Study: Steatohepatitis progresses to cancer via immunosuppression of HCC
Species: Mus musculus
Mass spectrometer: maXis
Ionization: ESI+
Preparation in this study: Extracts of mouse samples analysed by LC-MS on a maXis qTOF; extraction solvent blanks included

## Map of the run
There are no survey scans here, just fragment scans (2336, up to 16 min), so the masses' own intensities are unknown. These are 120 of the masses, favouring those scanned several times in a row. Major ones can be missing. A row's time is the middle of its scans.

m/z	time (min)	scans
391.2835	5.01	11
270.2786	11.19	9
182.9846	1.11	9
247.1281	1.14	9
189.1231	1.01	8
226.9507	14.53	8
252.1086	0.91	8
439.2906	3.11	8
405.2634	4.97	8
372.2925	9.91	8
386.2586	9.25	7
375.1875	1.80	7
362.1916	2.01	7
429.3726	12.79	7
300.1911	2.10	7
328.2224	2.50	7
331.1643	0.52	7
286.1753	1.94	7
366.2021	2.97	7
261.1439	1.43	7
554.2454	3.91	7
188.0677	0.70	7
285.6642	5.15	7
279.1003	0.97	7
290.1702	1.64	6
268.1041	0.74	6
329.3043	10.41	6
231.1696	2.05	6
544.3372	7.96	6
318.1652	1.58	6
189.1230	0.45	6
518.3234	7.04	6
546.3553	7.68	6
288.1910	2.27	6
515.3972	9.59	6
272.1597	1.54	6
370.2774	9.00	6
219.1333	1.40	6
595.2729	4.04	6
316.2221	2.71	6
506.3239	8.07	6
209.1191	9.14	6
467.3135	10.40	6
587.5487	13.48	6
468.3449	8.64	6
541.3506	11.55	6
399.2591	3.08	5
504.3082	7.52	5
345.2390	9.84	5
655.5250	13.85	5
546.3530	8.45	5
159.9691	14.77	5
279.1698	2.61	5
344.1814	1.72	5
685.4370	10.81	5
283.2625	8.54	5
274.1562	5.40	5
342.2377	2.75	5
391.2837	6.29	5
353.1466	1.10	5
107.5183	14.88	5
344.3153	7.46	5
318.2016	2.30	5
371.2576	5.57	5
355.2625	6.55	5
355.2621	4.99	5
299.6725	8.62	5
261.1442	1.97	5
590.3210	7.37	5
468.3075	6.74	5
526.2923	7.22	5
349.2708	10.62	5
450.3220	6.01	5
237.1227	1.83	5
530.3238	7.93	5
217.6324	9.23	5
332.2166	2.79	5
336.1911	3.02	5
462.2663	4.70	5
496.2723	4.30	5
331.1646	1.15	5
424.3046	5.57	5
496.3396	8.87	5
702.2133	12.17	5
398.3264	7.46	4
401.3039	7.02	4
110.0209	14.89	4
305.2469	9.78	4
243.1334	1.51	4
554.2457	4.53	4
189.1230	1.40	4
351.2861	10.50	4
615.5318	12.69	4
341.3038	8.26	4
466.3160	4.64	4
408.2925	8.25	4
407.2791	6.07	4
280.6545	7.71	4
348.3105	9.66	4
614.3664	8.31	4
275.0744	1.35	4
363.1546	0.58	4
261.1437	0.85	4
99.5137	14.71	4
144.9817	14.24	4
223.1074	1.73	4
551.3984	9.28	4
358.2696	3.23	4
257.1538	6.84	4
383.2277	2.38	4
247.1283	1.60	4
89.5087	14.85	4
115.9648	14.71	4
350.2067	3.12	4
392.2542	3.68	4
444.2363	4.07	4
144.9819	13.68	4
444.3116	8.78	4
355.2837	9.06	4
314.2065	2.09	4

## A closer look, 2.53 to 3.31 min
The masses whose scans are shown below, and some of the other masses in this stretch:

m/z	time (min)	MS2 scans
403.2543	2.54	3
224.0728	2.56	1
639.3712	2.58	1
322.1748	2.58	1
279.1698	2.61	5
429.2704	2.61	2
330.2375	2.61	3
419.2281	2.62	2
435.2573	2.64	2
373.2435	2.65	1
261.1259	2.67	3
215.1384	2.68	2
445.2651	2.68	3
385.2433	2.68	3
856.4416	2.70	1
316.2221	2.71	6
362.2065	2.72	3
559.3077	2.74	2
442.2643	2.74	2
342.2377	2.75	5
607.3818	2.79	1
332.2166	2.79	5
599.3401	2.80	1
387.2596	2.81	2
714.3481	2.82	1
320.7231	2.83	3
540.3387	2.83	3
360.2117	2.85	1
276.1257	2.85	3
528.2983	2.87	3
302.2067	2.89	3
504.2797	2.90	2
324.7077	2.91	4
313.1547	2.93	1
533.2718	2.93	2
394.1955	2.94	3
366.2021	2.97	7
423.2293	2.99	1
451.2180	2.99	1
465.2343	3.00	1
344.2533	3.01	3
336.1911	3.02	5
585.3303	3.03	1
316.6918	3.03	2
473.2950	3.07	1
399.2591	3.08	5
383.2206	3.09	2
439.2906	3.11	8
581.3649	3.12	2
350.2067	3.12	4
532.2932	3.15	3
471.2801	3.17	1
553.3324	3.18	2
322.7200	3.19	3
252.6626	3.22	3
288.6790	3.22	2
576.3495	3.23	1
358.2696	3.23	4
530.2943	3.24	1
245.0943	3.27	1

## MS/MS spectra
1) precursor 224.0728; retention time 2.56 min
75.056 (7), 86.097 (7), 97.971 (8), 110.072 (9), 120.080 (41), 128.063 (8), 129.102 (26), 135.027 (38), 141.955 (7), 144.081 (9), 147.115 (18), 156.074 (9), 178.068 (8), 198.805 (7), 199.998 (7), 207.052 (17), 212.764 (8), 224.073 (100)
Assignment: Tentative composition C11H14NO2S+.

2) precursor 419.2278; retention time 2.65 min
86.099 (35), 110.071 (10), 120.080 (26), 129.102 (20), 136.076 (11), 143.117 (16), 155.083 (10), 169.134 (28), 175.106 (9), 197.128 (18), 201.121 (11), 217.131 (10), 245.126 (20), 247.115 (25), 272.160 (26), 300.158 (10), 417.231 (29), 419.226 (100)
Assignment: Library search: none. No confident formula. Fragments with one fitting formula: 169.134 C9H17N2O+, 136.076 C8H10NO+, 120.080 C8H10N+, 110.071 C5H8N3+. Possible markers: 136.076 (tyrosine immonium), 120.080 (phenylalanine immonium), 110.071 (histidine immonium).

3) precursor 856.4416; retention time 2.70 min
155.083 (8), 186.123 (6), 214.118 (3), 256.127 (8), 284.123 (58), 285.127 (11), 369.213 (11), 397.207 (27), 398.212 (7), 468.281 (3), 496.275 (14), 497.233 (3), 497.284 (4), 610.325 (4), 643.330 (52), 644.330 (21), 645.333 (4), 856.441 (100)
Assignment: C37H62N9O14+; most likely C37H61N9O14 as [M+H]+. No structure assigned.
Annotated peaks:
  856.441: precursor
  284.123: C12H18N3O5+
  214.118: C9H16N3O3+
  186.123: C8H16N3O2+
Chance of each structure for C37H61N9O14 [M+H]+:
  CCC(C)C(NC(=O)C(CCC(=O)O)NC(=O)CNC(=O)C1CCCN1C(=O)C(NC(=O)C(N)CC(N)=O)C(C)C)C(=O)NC(C(=O)NC(CCC(=O)O)C(=O)O)C(C)C (in silico) 7%
  CC(C)CC(NC(=O)C(CCC(=O)O)NC(=O)CNC(=O)C1CCCN1C(=O)C(NC(=O)C(N)CC(N)=O)C(C)C)C(=O)NC(C(=O)NC(CCC(=O)O)C(=O)O)C(C)C (in silico) 4%
  something else 89%

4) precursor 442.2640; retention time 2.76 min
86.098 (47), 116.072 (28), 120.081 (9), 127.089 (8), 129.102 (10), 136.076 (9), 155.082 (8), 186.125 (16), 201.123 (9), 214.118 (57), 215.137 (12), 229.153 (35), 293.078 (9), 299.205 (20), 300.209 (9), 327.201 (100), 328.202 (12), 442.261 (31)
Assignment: C20H36N5O6+; most likely C20H35N5O6 as [M+H]+. No structure assigned.
Annotated peaks:
  327.201: C15H27N4O4+ (loss of C5H9NO2)
  214.118: C9H16N3O3+
  201.123: C9H17N2O3+
  186.125: C8H16N3O2+
  155.082: C7H11N2O2+
  136.076: C8H10NO+
  129.102: C6H13N2O+
  120.081: C8H10N+
  116.072: C5H10NO2+

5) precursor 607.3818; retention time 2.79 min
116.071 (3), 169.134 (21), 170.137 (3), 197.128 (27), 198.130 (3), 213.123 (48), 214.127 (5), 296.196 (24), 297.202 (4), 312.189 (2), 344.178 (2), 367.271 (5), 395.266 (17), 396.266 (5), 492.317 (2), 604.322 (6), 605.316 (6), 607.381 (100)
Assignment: Tentatively CC(C)C(NC(=O)C1CCCN1)C(=O)NC(C(=O)NC(C(=O)N1CCCC1C(=O)N1CCCC1C(=O)O)C(C)C)C(C)C or a related isomer (C30H50N6O7, [M+H]+).
Annotated peaks:
  607.381: precursor
  492.317: C25H42N5O5+ (loss of C5H9NO2)
  395.266: C20H35N4O4+
  312.189: C10H26N5O6+
  213.123: C10H17N2O3+
  197.128: C10H17N2O2+
  169.134: C9H17N2O+
  116.071: C5H10NO2+

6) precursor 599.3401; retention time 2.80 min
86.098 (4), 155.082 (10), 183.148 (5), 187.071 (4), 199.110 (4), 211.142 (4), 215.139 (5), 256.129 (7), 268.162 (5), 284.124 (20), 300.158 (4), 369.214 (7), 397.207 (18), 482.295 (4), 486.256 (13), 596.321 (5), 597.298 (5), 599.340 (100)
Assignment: C27H47N6O9+; most likely C27H46N6O9 as [M+H]+. No structure assigned.
Annotated peaks:
  599.340: precursor
  486.256: C21H36N5O8+ (loss of C6H11NO)
  397.207: C18H29N4O6+
  284.124: C12H18N3O5+
  268.162: C8H22N5O5+
  256.129: C11H18N3O4+
  215.139: C10H19N2O3+
  211.142: C9H17N5O+•
  199.110: C12H13N3+•
  187.071: C7H11N2O4+
  155.082: C7H11N2O2+

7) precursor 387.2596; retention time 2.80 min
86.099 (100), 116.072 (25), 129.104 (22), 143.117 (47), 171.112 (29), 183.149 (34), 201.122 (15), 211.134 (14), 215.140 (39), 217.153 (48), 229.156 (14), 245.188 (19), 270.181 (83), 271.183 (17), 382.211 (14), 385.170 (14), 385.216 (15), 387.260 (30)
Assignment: Tentative composition C18H35N4O5+.

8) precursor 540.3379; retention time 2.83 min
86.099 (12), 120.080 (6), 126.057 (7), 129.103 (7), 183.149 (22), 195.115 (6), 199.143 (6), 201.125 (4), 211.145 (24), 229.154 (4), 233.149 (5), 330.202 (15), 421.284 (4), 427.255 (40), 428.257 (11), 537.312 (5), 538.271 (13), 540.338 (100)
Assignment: Tentatively CCC(C)C(N)C(=O)N1CCCC1C(=O)N1CCCC1C(=O)NC(CC(C)C)C(=O)NC(C(=O)O)C(C)O or a related isomer (C26H45N5O7, [M+H]+).
Annotated peaks:
  540.338: precursor
  427.255: C20H35N4O6+ (loss of C6H11NO)
  330.202: C15H28N3O5+
  233.149: C10H21N2O4+
  229.154: C11H21N2O3+
  211.145: C11H19N2O2+
  201.125: C12H15N3+•
  199.143: C10H19N2O2+
  183.149: C10H19N2O+
  129.103: C6H13N2O+
  120.080: C8H10N+
Chance of each structure for C26H45N5O7 [M+H]+:
  CCC(C)C(N)C(=O)N1CCCC1C(=O)N1CCCC1C(=O)NC(CC(C)C)C(=O)NC(C(=O)O)C(C)O 17%
  CCC(C)C(N)C(=O)N1CCCC1C(=O)N1CCCC1C(=O)NC(C(=O)NC(C(=O)O)C(C)O)C(C)CC (in silico) 4%
  something else 79%

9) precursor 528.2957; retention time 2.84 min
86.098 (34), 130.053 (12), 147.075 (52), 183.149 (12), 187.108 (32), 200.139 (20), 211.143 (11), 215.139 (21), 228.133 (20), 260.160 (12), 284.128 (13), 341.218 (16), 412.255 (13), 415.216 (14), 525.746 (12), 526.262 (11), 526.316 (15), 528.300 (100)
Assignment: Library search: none. No confident formula.

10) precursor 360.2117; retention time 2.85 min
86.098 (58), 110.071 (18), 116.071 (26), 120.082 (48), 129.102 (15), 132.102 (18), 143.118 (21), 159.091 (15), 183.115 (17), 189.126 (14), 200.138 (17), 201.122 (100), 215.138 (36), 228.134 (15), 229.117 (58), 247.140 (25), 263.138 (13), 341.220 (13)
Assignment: The ion is C16H30N3O6+. This scan alone may not settle the call.

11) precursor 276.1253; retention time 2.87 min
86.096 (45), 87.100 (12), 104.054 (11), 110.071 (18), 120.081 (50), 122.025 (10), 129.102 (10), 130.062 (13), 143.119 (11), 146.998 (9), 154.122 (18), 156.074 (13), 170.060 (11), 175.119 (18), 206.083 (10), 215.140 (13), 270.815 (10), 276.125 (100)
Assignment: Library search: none. No confident formula. Fragments with one fitting formula: 120.081 C8H10N+, 110.071 C5H8N3+, 86.096 C5H12N+. Possible markers: 120.081 (phenylalanine immonium), 110.071 (histidine immonium), 86.096 (leucine or isoleucine immonium).

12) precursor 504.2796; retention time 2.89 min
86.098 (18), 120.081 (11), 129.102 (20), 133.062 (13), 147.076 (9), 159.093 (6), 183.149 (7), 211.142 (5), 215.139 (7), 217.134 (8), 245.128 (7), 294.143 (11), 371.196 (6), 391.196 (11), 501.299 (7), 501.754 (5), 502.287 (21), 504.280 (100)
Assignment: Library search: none. No confident formula. Fragments with one fitting formula: 147.076 C5H11N2O3+, 120.081 C8H10N+. Possible markers: 120.081 (phenylalanine immonium).

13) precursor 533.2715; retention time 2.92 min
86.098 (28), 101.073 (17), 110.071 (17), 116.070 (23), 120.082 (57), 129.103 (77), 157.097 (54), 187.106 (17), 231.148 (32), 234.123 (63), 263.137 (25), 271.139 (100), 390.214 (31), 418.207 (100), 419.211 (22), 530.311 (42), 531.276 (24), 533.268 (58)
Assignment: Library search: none. No confident formula. Fragments with one fitting formula: 157.097 C7H13N2O2+, 129.103 C6H13N2O+, 120.082 C8H10N+, 110.071 C5H8N3+. Possible markers: 120.082 (phenylalanine immonium), 110.071 (histidine immonium).

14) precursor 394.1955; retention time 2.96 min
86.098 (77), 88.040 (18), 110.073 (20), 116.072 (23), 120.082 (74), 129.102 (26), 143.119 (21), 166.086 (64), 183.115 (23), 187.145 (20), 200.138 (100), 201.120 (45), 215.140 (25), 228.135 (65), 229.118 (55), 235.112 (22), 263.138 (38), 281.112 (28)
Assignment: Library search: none. No confident formula. Fragments with one fitting formula: 120.082 C8H10N+, 88.040 C3H6NO2+. Possible markers: 120.082 (phenylalanine immonium).

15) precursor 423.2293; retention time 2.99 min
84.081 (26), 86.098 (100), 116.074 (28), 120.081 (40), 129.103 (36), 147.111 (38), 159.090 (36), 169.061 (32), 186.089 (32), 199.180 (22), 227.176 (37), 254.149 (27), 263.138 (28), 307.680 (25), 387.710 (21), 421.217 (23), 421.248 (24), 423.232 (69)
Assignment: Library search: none. No confident formula. Fragments with one fitting formula: 169.061 C7H9N2O3+, 120.081 C8H10N+, 84.081 C5H10N+. Possible markers: 120.081 (phenylalanine immonium), 84.081 (lysine or pipecolate immonium).

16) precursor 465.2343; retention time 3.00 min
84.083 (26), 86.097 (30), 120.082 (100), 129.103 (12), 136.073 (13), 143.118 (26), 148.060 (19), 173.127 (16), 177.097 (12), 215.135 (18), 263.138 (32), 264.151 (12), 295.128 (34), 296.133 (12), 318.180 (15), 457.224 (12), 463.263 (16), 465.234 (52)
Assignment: Tentative composition C22H33N4O7+. This spectrum alone may not be enough to confirm it.
Annotated peaks:
  465.234: precursor
  318.180: C17H24N3O3+ (loss of C5H9NO4)
  295.128: C14H19N2O5+ (loss of C8H14N2O2)
  264.151: C19H20O+•
  263.138: C14H19N2O3+
  148.060: C5H10NO4+
  143.118: C7H15N2O+
  129.103: C6H13N2O+
  86.097: C5H12N+

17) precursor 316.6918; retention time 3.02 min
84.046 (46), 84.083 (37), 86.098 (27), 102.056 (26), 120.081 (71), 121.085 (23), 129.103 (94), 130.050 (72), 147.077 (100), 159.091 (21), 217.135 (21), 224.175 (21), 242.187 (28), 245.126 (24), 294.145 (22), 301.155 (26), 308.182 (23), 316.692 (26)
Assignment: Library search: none. No confident formula.

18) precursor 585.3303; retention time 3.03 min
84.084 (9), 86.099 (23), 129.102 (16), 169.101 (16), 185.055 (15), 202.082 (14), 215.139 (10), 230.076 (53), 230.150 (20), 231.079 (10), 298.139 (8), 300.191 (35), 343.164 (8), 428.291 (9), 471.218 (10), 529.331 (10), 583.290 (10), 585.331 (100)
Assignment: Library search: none. No confident formula. Fragments with one fitting formula: 169.101 C13H13+.

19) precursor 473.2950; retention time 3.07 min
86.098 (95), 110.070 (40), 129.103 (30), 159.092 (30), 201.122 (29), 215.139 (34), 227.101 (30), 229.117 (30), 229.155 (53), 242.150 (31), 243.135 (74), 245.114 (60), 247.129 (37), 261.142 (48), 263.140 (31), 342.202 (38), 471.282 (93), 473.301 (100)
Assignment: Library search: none. No confident formula. Fragments with one fitting formula: 159.092 C10H11N2+, 129.103 C6H13N2O+. Possible markers: 159.092 (tryptophan immonium).

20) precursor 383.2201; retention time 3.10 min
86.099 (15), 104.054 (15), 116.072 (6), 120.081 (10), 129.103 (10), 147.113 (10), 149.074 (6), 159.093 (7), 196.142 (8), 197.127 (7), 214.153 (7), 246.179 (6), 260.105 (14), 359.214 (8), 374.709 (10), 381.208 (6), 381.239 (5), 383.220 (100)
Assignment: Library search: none. No confident formula. Fragments with one fitting formula: 147.113 C6H15N2O2+, 129.103 C6H13N2O+, 120.081 C8H10N+. Possible markers: 120.081 (phenylalanine immonium).

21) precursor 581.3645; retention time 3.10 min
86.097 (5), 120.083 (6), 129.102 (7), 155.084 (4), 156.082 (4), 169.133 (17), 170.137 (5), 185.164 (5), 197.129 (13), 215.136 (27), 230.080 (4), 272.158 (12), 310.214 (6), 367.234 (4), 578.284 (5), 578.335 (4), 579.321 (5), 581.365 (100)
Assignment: Tentative composition C28H49N6O7+.
Annotated peaks:
  581.365: precursor
  367.234: C18H31N4O4+
  272.158: C10H20N6O3+•
  197.129: C10H17N2O2+
  169.133: C9H17N2O+
  129.102: C6H13N2O+
  86.097: C5H12N+
Chance of each structure for C28H48N6O7 [M+H]+:
  CC(C)CC(NC(=O)C(NC(=O)C1CCCN1)C(C)C)C(=O)NCC(=O)N1CCCC1C(=O)NC(C(=O)O)C(C)C 39%
  something else 61%

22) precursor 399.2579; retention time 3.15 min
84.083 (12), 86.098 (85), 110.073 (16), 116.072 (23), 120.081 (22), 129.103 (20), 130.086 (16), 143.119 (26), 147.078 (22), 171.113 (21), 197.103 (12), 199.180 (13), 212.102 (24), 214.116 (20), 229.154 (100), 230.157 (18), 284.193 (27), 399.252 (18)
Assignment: Tentative composition C19H35N4O5+. This scan alone may not settle the call.

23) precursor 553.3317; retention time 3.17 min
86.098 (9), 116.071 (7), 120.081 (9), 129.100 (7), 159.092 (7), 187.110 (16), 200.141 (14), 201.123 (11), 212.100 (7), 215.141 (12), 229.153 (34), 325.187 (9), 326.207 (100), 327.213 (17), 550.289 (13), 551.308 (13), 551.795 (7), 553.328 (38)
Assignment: C26H45N6O7+; most likely C26H44N6O7 as [M+H]+. No structure assigned. This scan alone may not settle the call.
Annotated peaks:
  326.207: C16H28N3O4+
  325.187: C15H25N4O4+
  215.141: C13H17N3+•
  201.123: C9H17N2O3+
  187.110: C11H13N3+•
  159.092: C10H11N2+
  120.081: C8H10N+
  116.071: C5H10NO2+
Chance of each structure for C26H44N6O7 [M+H]+:
  CCC(C)C(NC(=O)C(N)CC(N)=O)C(=O)N1CCCC1C(=O)N1CCCC1C(=O)NC(CC(C)C)C(=O)O 34%
  something else 66%

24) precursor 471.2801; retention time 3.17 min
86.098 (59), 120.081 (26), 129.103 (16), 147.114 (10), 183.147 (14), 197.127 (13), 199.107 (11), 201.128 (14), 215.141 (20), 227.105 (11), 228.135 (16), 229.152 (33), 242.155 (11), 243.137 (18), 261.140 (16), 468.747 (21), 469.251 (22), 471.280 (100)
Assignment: Tentative composition C22H39N4O7+. This scan alone may not settle the call.

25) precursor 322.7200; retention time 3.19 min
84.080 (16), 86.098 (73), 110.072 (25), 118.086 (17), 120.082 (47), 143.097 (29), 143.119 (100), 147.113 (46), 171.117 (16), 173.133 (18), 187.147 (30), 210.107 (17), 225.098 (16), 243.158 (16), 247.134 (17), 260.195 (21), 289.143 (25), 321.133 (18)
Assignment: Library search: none. No confident formula. Fragments with one fitting formula: 118.086 C5H12NO2+.

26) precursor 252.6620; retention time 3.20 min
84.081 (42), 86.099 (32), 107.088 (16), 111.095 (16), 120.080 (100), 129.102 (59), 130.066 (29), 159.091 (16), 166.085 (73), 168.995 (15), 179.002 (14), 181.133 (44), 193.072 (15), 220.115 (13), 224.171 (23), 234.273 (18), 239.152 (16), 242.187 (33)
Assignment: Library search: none. No confident formula.

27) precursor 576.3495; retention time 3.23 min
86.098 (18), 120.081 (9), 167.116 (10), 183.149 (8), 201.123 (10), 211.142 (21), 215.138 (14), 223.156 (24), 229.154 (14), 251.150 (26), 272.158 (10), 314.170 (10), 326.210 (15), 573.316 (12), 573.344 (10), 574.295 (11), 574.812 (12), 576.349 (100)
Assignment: Tentative composition C28H46N7O6+.
Annotated peaks:
  576.349: precursor
  272.158: C10H20N6O3+•
  229.154: C11H21N2O3+
  223.156: C11H19N4O+
  215.138: C10H19N2O3+
  211.142: C9H17N5O+•
  201.123: C9H17N2O3+
  183.149: C10H19N2O+
  167.116: C7H13N5+•
  120.081: C8H10N+
Chance of each structure for C28H45N7O6 [M+H]+:
  CC(C)CC(N)C(=O)NC(Cc1cnc[nH]1)C(=O)N1CCCC1C(=O)NC(CC(C)C)C(=O)N1CCCC1C(=O)O (in silico) 9%
  CC(C)CC(NC(=O)C1CCCN1C(=O)C(CC(C)C)NC(=O)C(N)Cc1cnc[nH]1)C(=O)N1CCCC1C(=O)O 3%
  something else 88%

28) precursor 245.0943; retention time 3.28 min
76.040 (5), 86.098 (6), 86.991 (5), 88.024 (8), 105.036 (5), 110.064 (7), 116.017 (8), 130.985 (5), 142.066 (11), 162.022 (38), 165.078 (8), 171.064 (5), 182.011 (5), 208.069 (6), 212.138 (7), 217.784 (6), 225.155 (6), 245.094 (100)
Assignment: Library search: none. No confident formula. Fragments with one fitting formula: 142.066 C10H8N+.

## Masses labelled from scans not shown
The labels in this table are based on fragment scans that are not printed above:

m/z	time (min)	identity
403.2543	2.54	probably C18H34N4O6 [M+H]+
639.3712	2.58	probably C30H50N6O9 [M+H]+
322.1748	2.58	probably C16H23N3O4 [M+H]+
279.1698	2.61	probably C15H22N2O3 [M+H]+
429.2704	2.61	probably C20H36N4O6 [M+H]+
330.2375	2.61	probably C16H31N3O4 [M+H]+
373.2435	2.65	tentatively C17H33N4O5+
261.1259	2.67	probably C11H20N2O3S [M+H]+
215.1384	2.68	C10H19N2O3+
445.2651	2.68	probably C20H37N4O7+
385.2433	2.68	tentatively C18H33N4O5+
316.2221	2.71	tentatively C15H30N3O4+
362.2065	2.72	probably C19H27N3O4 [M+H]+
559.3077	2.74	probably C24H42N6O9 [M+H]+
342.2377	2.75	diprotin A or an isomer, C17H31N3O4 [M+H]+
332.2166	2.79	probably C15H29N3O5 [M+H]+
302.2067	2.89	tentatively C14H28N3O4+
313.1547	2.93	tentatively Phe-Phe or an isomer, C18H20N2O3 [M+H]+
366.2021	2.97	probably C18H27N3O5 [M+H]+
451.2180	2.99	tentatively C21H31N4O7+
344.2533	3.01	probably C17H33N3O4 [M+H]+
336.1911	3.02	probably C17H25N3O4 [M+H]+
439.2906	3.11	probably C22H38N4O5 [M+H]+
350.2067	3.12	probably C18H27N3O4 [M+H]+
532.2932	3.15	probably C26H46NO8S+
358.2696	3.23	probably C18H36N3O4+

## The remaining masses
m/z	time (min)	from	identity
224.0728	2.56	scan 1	tentatively C11H14NO2S+
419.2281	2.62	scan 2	unknown
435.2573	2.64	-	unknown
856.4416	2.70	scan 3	probably C37H61N9O14 [M+H]+
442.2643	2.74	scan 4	probably C20H35N5O6 [M+H]+
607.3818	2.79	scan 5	tentatively CC(C)C(NC(=O)C1CCCN1)C(=O)NC(C(=O)NC(C(=O)N1CCCC1C(=O)N1CCCC1C(=O)O)C(C)C)C(C)C or an isomer, C30H50N6O7 [M+H]+
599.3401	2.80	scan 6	probably C27H46N6O9 [M+H]+
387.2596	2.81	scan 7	tentatively C18H35N4O5+
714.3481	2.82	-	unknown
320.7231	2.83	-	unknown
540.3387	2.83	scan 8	tentatively CCC(C)C(N)C(=O)N1CCCC1C(=O)N1CCCC1C(=O)NC(CC(C)C)C(=O)NC(C(=O)O)C(C)O or an isomer, C26H45N5O7 [M+H]+
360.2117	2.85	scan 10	probably C16H30N3O6+
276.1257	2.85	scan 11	unknown
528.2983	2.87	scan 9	unknown
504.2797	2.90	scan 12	unknown
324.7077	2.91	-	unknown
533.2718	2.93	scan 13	unknown
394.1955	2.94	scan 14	unknown
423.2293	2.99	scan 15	unknown
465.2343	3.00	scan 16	tentatively C22H33N4O7+
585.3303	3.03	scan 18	unknown
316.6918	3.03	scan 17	unknown
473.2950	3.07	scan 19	unknown
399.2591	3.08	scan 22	tentatively C19H35N4O5+
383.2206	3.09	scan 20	unknown
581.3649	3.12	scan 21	tentatively C28H49N6O7+
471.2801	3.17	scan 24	tentatively C22H39N4O7+
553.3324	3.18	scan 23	probably C26H44N6O7 [M+H]+
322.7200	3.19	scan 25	unknown
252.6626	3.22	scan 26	unknown
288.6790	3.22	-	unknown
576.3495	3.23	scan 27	tentatively C28H46N7O6+
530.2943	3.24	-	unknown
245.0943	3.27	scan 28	unknown